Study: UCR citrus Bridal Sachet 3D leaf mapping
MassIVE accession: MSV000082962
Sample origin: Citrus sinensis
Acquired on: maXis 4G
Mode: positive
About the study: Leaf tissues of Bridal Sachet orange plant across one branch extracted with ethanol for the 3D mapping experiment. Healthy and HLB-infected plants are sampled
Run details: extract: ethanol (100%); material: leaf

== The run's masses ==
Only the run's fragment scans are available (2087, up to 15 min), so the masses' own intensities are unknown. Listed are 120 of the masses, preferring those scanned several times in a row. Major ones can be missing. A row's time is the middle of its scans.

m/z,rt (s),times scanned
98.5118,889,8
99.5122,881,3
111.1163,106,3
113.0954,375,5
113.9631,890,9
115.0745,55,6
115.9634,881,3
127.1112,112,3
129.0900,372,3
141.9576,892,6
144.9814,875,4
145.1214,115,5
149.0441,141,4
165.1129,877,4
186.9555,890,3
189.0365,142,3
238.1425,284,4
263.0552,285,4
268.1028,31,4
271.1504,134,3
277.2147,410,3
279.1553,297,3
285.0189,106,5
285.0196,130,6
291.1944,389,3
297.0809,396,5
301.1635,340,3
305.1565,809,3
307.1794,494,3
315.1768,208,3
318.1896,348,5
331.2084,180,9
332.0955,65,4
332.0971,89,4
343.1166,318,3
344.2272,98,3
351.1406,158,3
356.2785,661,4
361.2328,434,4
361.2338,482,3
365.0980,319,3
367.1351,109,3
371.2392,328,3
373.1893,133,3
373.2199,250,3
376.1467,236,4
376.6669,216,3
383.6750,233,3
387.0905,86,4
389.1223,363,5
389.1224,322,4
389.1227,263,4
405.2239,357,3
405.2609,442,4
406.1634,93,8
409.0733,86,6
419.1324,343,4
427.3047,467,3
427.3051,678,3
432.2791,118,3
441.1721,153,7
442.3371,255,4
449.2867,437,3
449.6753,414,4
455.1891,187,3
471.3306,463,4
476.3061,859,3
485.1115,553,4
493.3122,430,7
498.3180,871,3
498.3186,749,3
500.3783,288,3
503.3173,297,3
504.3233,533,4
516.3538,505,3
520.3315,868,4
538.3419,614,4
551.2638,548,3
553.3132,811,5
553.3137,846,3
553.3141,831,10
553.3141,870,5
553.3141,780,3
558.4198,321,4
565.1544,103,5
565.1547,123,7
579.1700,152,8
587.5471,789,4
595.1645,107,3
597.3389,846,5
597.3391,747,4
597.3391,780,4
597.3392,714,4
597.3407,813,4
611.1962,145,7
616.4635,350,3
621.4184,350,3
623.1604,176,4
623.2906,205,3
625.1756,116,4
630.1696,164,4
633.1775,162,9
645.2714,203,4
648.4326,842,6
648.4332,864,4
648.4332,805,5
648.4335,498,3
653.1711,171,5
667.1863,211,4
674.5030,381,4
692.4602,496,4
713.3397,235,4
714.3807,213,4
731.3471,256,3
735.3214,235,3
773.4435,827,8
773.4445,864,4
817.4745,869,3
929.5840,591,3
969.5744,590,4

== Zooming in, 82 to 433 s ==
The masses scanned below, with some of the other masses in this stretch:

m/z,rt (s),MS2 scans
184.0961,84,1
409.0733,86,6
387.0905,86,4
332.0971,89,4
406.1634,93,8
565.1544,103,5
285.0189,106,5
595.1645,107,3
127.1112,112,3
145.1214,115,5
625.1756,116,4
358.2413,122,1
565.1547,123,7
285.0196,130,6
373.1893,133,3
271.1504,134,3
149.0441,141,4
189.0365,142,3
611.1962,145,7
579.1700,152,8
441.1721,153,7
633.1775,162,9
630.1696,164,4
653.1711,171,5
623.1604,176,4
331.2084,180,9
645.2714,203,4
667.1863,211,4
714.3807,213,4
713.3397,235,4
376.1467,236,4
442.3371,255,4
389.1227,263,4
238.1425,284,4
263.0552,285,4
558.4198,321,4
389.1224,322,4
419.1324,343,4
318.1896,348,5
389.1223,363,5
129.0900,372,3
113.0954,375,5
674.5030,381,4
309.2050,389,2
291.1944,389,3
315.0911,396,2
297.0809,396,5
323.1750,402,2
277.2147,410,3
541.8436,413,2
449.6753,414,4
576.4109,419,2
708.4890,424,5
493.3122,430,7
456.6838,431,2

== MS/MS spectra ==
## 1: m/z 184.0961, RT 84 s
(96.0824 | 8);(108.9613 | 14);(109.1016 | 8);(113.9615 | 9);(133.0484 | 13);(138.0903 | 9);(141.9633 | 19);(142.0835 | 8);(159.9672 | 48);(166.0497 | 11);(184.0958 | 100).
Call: The ion is C9H14NO3+. This scan alone may not settle the call.

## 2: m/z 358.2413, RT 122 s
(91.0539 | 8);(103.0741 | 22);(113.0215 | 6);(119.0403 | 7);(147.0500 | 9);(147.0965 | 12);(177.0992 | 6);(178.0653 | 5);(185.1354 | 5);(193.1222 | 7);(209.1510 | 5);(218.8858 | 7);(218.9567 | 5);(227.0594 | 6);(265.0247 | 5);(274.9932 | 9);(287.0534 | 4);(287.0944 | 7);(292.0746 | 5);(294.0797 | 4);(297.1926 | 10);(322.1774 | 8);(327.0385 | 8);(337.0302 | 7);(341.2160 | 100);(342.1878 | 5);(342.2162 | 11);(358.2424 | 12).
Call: Likely formula C15H32O8 ([M+NH4]+, ion C15H36NO8+). This scan alone may not settle the call. Confidence 0.92.
Candidates for C15H32O8 [M+NH4]+, with the chance of each:
  0.40 COCCOCCOCCOCCOCCOCCOCCO
  0.22 OCCCOCCOCCOCCOCCOCCOCCO
  0.03 CC(O)COCCOCCOCCOCCOCCOCCO
  0.35 other
Peak formulas, by exact mass:
  358.2424 C15H36NO8+ (precursor)
  341.2160 C15H33O8+
  297.1926 C13H29O7+
  209.1510 C13H21O2+
  193.1222 C12H17O2+
  113.0215 C5H5O3+
  103.0741 C5H11O2+
  91.0539 C7H7+

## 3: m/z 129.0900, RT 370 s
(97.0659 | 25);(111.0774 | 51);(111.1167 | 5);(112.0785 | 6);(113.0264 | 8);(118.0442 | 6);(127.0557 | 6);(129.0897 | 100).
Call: The ion is C7H13O2+. This scan alone may not settle the call.

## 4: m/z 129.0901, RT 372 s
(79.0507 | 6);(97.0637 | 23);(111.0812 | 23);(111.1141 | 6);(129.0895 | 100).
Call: The ion is C7H13O2+. This scan alone may not settle the call. Confidence 0.90.
Candidates for C7H12O2 [M+H]+, with the chance of each:
  0.21 Methyl (Z)-3-hexenoate, CCC=CCC(=O)OC
  0.04 4-Methoxycyclohexanone, COC1CCC(=O)CC1
  0.04 2-methoxycyclohexanone, COC1CCCCC1=O
  0.03 5-methoxy-4-methylpent-4-en-2-one, COC=C(C)CC(C)=O
  0.03 5-methoxyhex-5-en-2-one, C=C(CCC(C)=O)OC
  0.65 other
Peak formulas, by exact mass:
  129.0895 C7H13O2+ (precursor)
  111.0812 C7H11O+
  97.0637 C6H9O+

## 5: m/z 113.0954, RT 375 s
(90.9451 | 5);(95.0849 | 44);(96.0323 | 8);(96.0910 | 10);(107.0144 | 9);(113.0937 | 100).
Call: Precursor loses H2O to 95.0849. Formula candidates: C7H13O+, score 0.72. Top candidate: [M+H]+ of C7H12O.

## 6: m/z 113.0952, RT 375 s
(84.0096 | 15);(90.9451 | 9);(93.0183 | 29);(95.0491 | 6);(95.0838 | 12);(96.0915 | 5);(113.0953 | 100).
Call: Best ion formula, uncertain: C7H13O+. This scan alone may not settle the call.

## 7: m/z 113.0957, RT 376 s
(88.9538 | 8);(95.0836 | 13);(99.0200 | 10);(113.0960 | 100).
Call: Likely formula C7H12O ([M+H]+, ion C7H13O+).

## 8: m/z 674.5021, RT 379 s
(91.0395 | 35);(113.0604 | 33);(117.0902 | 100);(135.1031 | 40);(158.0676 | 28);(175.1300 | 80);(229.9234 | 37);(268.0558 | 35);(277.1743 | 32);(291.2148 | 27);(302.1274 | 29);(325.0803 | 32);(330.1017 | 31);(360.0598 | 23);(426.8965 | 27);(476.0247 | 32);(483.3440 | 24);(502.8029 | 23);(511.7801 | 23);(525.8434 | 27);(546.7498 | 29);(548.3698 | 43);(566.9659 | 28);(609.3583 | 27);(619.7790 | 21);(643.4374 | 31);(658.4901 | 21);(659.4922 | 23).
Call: The ion is C33H72NO12+. This ion alone may not settle the call.

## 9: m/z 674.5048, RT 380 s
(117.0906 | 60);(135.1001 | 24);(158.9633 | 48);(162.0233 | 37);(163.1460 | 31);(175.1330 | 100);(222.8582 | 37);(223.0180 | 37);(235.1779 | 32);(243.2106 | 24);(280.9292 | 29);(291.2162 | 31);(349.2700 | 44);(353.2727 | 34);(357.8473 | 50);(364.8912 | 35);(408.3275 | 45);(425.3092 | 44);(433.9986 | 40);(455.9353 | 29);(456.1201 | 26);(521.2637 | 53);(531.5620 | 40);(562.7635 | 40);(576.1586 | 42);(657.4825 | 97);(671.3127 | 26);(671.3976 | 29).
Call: The ion is C33H72NO12+. This ion alone may not settle the call.

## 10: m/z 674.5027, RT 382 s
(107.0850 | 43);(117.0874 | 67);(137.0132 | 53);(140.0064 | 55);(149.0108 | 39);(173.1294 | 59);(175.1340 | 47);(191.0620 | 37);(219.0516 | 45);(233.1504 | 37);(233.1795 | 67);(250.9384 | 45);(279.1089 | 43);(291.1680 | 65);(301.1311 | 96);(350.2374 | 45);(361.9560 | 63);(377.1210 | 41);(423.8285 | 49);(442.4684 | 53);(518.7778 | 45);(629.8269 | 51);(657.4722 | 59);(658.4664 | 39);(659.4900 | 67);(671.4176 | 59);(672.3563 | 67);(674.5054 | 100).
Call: The ion is C33H72NO12+. This ion alone may not settle the call. Much of the strong signal is not assigned to this ion.

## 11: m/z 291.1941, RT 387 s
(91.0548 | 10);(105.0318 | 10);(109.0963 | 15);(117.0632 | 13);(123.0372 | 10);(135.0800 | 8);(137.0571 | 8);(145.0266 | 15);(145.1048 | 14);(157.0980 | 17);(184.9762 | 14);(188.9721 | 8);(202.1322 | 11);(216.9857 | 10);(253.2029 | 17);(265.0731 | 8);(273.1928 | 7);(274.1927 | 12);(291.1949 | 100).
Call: Best ion formula, uncertain: C18H27O3+. This scan alone may not settle the call.

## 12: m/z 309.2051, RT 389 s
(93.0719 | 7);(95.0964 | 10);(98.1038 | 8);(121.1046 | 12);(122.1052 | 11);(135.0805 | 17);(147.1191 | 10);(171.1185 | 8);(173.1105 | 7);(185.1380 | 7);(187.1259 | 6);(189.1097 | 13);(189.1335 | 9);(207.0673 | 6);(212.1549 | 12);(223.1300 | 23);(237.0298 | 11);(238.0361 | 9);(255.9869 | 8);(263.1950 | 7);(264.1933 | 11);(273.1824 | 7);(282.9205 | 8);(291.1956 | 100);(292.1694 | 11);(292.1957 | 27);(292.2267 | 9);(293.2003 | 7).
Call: Best ion formula, uncertain: C18H29O4+. Confidence 0.64.
Peak formulas, by exact mass:
  291.1956 C18H27O3+
  273.1824 C18H25O2+
  223.1300 C13H19O3+
  189.1097 C9H17O4+
  135.0805 C9H11O+

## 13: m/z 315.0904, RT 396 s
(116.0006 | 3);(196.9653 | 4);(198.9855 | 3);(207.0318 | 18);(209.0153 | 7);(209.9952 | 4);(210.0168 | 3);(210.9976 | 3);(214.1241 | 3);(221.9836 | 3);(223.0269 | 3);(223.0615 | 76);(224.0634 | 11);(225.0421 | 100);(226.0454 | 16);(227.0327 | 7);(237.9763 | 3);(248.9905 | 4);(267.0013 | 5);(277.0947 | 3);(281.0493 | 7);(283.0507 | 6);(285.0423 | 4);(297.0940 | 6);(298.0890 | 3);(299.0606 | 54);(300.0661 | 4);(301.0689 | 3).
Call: Reads as siloxane background ion. Confidence 0.95.

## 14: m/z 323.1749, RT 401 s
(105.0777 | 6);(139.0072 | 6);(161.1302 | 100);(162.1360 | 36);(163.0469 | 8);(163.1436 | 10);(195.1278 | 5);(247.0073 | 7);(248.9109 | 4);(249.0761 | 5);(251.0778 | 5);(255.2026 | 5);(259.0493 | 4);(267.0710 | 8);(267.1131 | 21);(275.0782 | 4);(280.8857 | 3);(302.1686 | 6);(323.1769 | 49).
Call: The ion is C20H23N2O2+. This scan alone may not settle the call.

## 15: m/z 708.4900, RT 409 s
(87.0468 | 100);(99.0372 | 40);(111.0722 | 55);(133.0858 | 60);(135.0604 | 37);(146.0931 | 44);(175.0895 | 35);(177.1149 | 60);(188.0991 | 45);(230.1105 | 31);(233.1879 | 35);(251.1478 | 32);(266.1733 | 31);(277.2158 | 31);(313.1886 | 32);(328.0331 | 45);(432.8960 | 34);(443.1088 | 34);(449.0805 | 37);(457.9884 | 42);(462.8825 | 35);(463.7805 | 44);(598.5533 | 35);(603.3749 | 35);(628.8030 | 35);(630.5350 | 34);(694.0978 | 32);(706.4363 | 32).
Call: The ion is C36H70NO12+. This scan alone may not settle the call. Much of the strong signal is not assigned to this ion.

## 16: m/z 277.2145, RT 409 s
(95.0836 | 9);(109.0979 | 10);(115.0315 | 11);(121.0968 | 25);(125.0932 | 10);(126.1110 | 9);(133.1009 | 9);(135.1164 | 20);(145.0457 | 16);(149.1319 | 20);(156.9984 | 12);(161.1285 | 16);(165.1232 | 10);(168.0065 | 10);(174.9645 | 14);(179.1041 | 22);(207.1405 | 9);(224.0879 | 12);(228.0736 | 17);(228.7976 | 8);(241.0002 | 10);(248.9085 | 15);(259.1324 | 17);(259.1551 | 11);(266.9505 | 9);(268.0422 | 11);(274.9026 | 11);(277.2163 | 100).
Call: The ion is C18H29O2+. This scan alone may not settle the call. Much of the strong signal is not assigned to this ion.

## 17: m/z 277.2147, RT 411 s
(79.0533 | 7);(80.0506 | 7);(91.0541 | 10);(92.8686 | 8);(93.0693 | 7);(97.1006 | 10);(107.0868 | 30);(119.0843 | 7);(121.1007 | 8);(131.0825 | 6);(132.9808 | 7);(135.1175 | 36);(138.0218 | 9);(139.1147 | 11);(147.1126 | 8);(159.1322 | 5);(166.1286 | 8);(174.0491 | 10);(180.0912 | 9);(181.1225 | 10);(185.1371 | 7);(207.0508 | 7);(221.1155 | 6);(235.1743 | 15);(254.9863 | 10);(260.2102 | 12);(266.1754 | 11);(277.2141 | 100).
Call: Best ion formula, uncertain: C18H29O2+.

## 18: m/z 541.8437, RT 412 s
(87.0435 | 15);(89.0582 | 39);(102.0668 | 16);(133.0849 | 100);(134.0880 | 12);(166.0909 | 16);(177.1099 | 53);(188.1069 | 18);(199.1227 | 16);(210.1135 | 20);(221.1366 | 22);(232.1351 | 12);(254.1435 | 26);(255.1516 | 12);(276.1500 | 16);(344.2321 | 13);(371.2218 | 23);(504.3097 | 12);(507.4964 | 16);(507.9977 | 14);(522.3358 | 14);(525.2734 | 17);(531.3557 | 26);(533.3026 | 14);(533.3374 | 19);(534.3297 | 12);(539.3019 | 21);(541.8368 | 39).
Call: Low-mass fragments fit 89.0582 C4H9O2+, 87.0435 C4H7O2+. Often a marker: 89.0582 (polyethylene glycol unit); isomers are possible.

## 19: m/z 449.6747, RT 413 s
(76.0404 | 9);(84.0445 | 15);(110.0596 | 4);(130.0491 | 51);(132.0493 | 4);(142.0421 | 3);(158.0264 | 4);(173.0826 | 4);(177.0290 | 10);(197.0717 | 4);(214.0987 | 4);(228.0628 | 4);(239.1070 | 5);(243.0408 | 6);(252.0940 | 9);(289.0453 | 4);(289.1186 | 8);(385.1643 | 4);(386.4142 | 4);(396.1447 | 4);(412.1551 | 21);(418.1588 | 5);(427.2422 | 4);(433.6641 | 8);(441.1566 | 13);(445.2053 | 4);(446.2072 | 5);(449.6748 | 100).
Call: Low-mass fragments fit 84.0445 C4H6NO+, 76.0404 C2H6NO2+. Often a marker: 84.0445 (glutamate or glutamine fragment); isomers are possible.

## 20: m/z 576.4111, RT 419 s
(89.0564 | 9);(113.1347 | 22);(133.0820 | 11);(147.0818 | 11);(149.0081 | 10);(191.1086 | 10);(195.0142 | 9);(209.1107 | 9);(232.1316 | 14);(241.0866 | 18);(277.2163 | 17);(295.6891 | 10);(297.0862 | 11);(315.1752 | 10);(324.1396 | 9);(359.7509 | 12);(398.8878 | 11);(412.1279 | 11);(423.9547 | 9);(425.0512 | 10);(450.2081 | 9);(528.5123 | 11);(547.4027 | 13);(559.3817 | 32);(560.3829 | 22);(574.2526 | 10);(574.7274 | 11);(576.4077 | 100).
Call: Best ion formula, uncertain: C30H58NO9+. This scan alone may not settle the call.

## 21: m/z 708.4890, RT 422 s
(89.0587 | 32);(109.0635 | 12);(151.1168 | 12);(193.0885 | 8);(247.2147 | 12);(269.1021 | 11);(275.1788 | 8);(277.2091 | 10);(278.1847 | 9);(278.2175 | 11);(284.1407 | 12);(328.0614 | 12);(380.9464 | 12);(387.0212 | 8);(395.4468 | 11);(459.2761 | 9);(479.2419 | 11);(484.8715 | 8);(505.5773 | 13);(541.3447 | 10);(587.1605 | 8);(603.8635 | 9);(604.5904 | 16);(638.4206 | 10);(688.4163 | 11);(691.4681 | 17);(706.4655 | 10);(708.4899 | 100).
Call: The ion is C36H70NO12+. This scan alone may not settle the call.

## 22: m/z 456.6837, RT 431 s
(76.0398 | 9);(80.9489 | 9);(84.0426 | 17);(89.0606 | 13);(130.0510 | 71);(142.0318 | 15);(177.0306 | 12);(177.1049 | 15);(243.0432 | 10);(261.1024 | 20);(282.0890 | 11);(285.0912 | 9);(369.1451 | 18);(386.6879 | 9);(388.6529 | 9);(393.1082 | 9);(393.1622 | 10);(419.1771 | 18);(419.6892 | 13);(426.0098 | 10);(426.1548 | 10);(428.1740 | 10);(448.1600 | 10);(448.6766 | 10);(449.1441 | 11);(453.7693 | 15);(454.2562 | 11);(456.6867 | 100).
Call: Low-mass fragments fit 89.0606 C4H9O2+, 76.0398 C2H6NO2+. Often a marker: 89.0606 (polyethylene glycol unit); isomers are possible.

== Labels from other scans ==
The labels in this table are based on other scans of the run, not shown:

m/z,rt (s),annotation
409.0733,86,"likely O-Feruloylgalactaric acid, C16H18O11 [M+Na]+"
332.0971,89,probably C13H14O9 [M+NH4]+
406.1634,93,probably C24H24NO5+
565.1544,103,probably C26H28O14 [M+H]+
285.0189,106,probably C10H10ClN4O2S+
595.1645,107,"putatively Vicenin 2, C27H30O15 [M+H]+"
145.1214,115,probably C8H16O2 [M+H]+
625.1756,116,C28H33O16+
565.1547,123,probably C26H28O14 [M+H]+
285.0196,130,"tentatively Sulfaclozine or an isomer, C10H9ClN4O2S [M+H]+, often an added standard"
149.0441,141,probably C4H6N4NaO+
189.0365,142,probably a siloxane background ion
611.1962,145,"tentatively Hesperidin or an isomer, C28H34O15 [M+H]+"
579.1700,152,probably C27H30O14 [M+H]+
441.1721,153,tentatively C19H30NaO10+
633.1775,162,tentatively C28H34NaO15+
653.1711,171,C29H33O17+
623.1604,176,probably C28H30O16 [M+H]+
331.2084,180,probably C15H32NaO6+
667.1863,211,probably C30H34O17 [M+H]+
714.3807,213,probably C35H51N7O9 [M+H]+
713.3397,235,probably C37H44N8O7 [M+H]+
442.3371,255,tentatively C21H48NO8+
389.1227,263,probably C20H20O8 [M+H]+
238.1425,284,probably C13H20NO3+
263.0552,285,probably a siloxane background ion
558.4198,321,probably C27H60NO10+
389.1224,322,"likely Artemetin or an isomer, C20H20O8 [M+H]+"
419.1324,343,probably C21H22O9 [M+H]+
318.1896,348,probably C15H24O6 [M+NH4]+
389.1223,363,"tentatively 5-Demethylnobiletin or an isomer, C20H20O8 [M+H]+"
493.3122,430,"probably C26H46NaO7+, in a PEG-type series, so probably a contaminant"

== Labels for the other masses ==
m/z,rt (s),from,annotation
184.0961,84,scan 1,probably C9H14NO3+
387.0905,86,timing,probably [M+H]+ of the molecule that gives 409.0733 (likely O-Feruloylgalactaric acid)
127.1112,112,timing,probably [M+H-H2O]+ of the molecule that gives 145.1214 (C8H16O2)
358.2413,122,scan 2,probably C15H32O8 [M+NH4]+
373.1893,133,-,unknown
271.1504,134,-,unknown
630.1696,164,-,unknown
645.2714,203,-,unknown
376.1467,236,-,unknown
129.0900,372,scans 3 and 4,probably C7H13O2+
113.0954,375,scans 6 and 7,probably C7H12O [M+H]+
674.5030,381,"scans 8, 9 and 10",probably C33H72NO12+
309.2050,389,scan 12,tentatively C18H29O4+
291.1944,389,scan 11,tentatively C18H27O3+
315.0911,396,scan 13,probably a siloxane background ion
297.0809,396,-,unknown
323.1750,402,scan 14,probably C20H23N2O2+
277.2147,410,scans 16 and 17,probably C18H29O2+ (the spectrum may be mixed)
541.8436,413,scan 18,unknown
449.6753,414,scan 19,unknown
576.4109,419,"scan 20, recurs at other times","tentatively C30H58NO9+ (perhaps background, or a peak's tail)"
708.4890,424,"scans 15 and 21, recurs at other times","probably C36H70NO12+ (the spectrum may be mixed) (perhaps background, or a peak's tail)"
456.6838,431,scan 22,unknown

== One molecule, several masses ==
- At 86 s, 2 masses probably come from one molecule, likely O-Feruloylgalactaric acid (C16H18O11): 409.0733 [M+Na]+ and 387.0905 [M+H]+.
- At 115 s, 2 masses probably come from one molecule, C8H16O2: 145.1214 [M+H]+ and 127.1112 [M+H-H2O]+.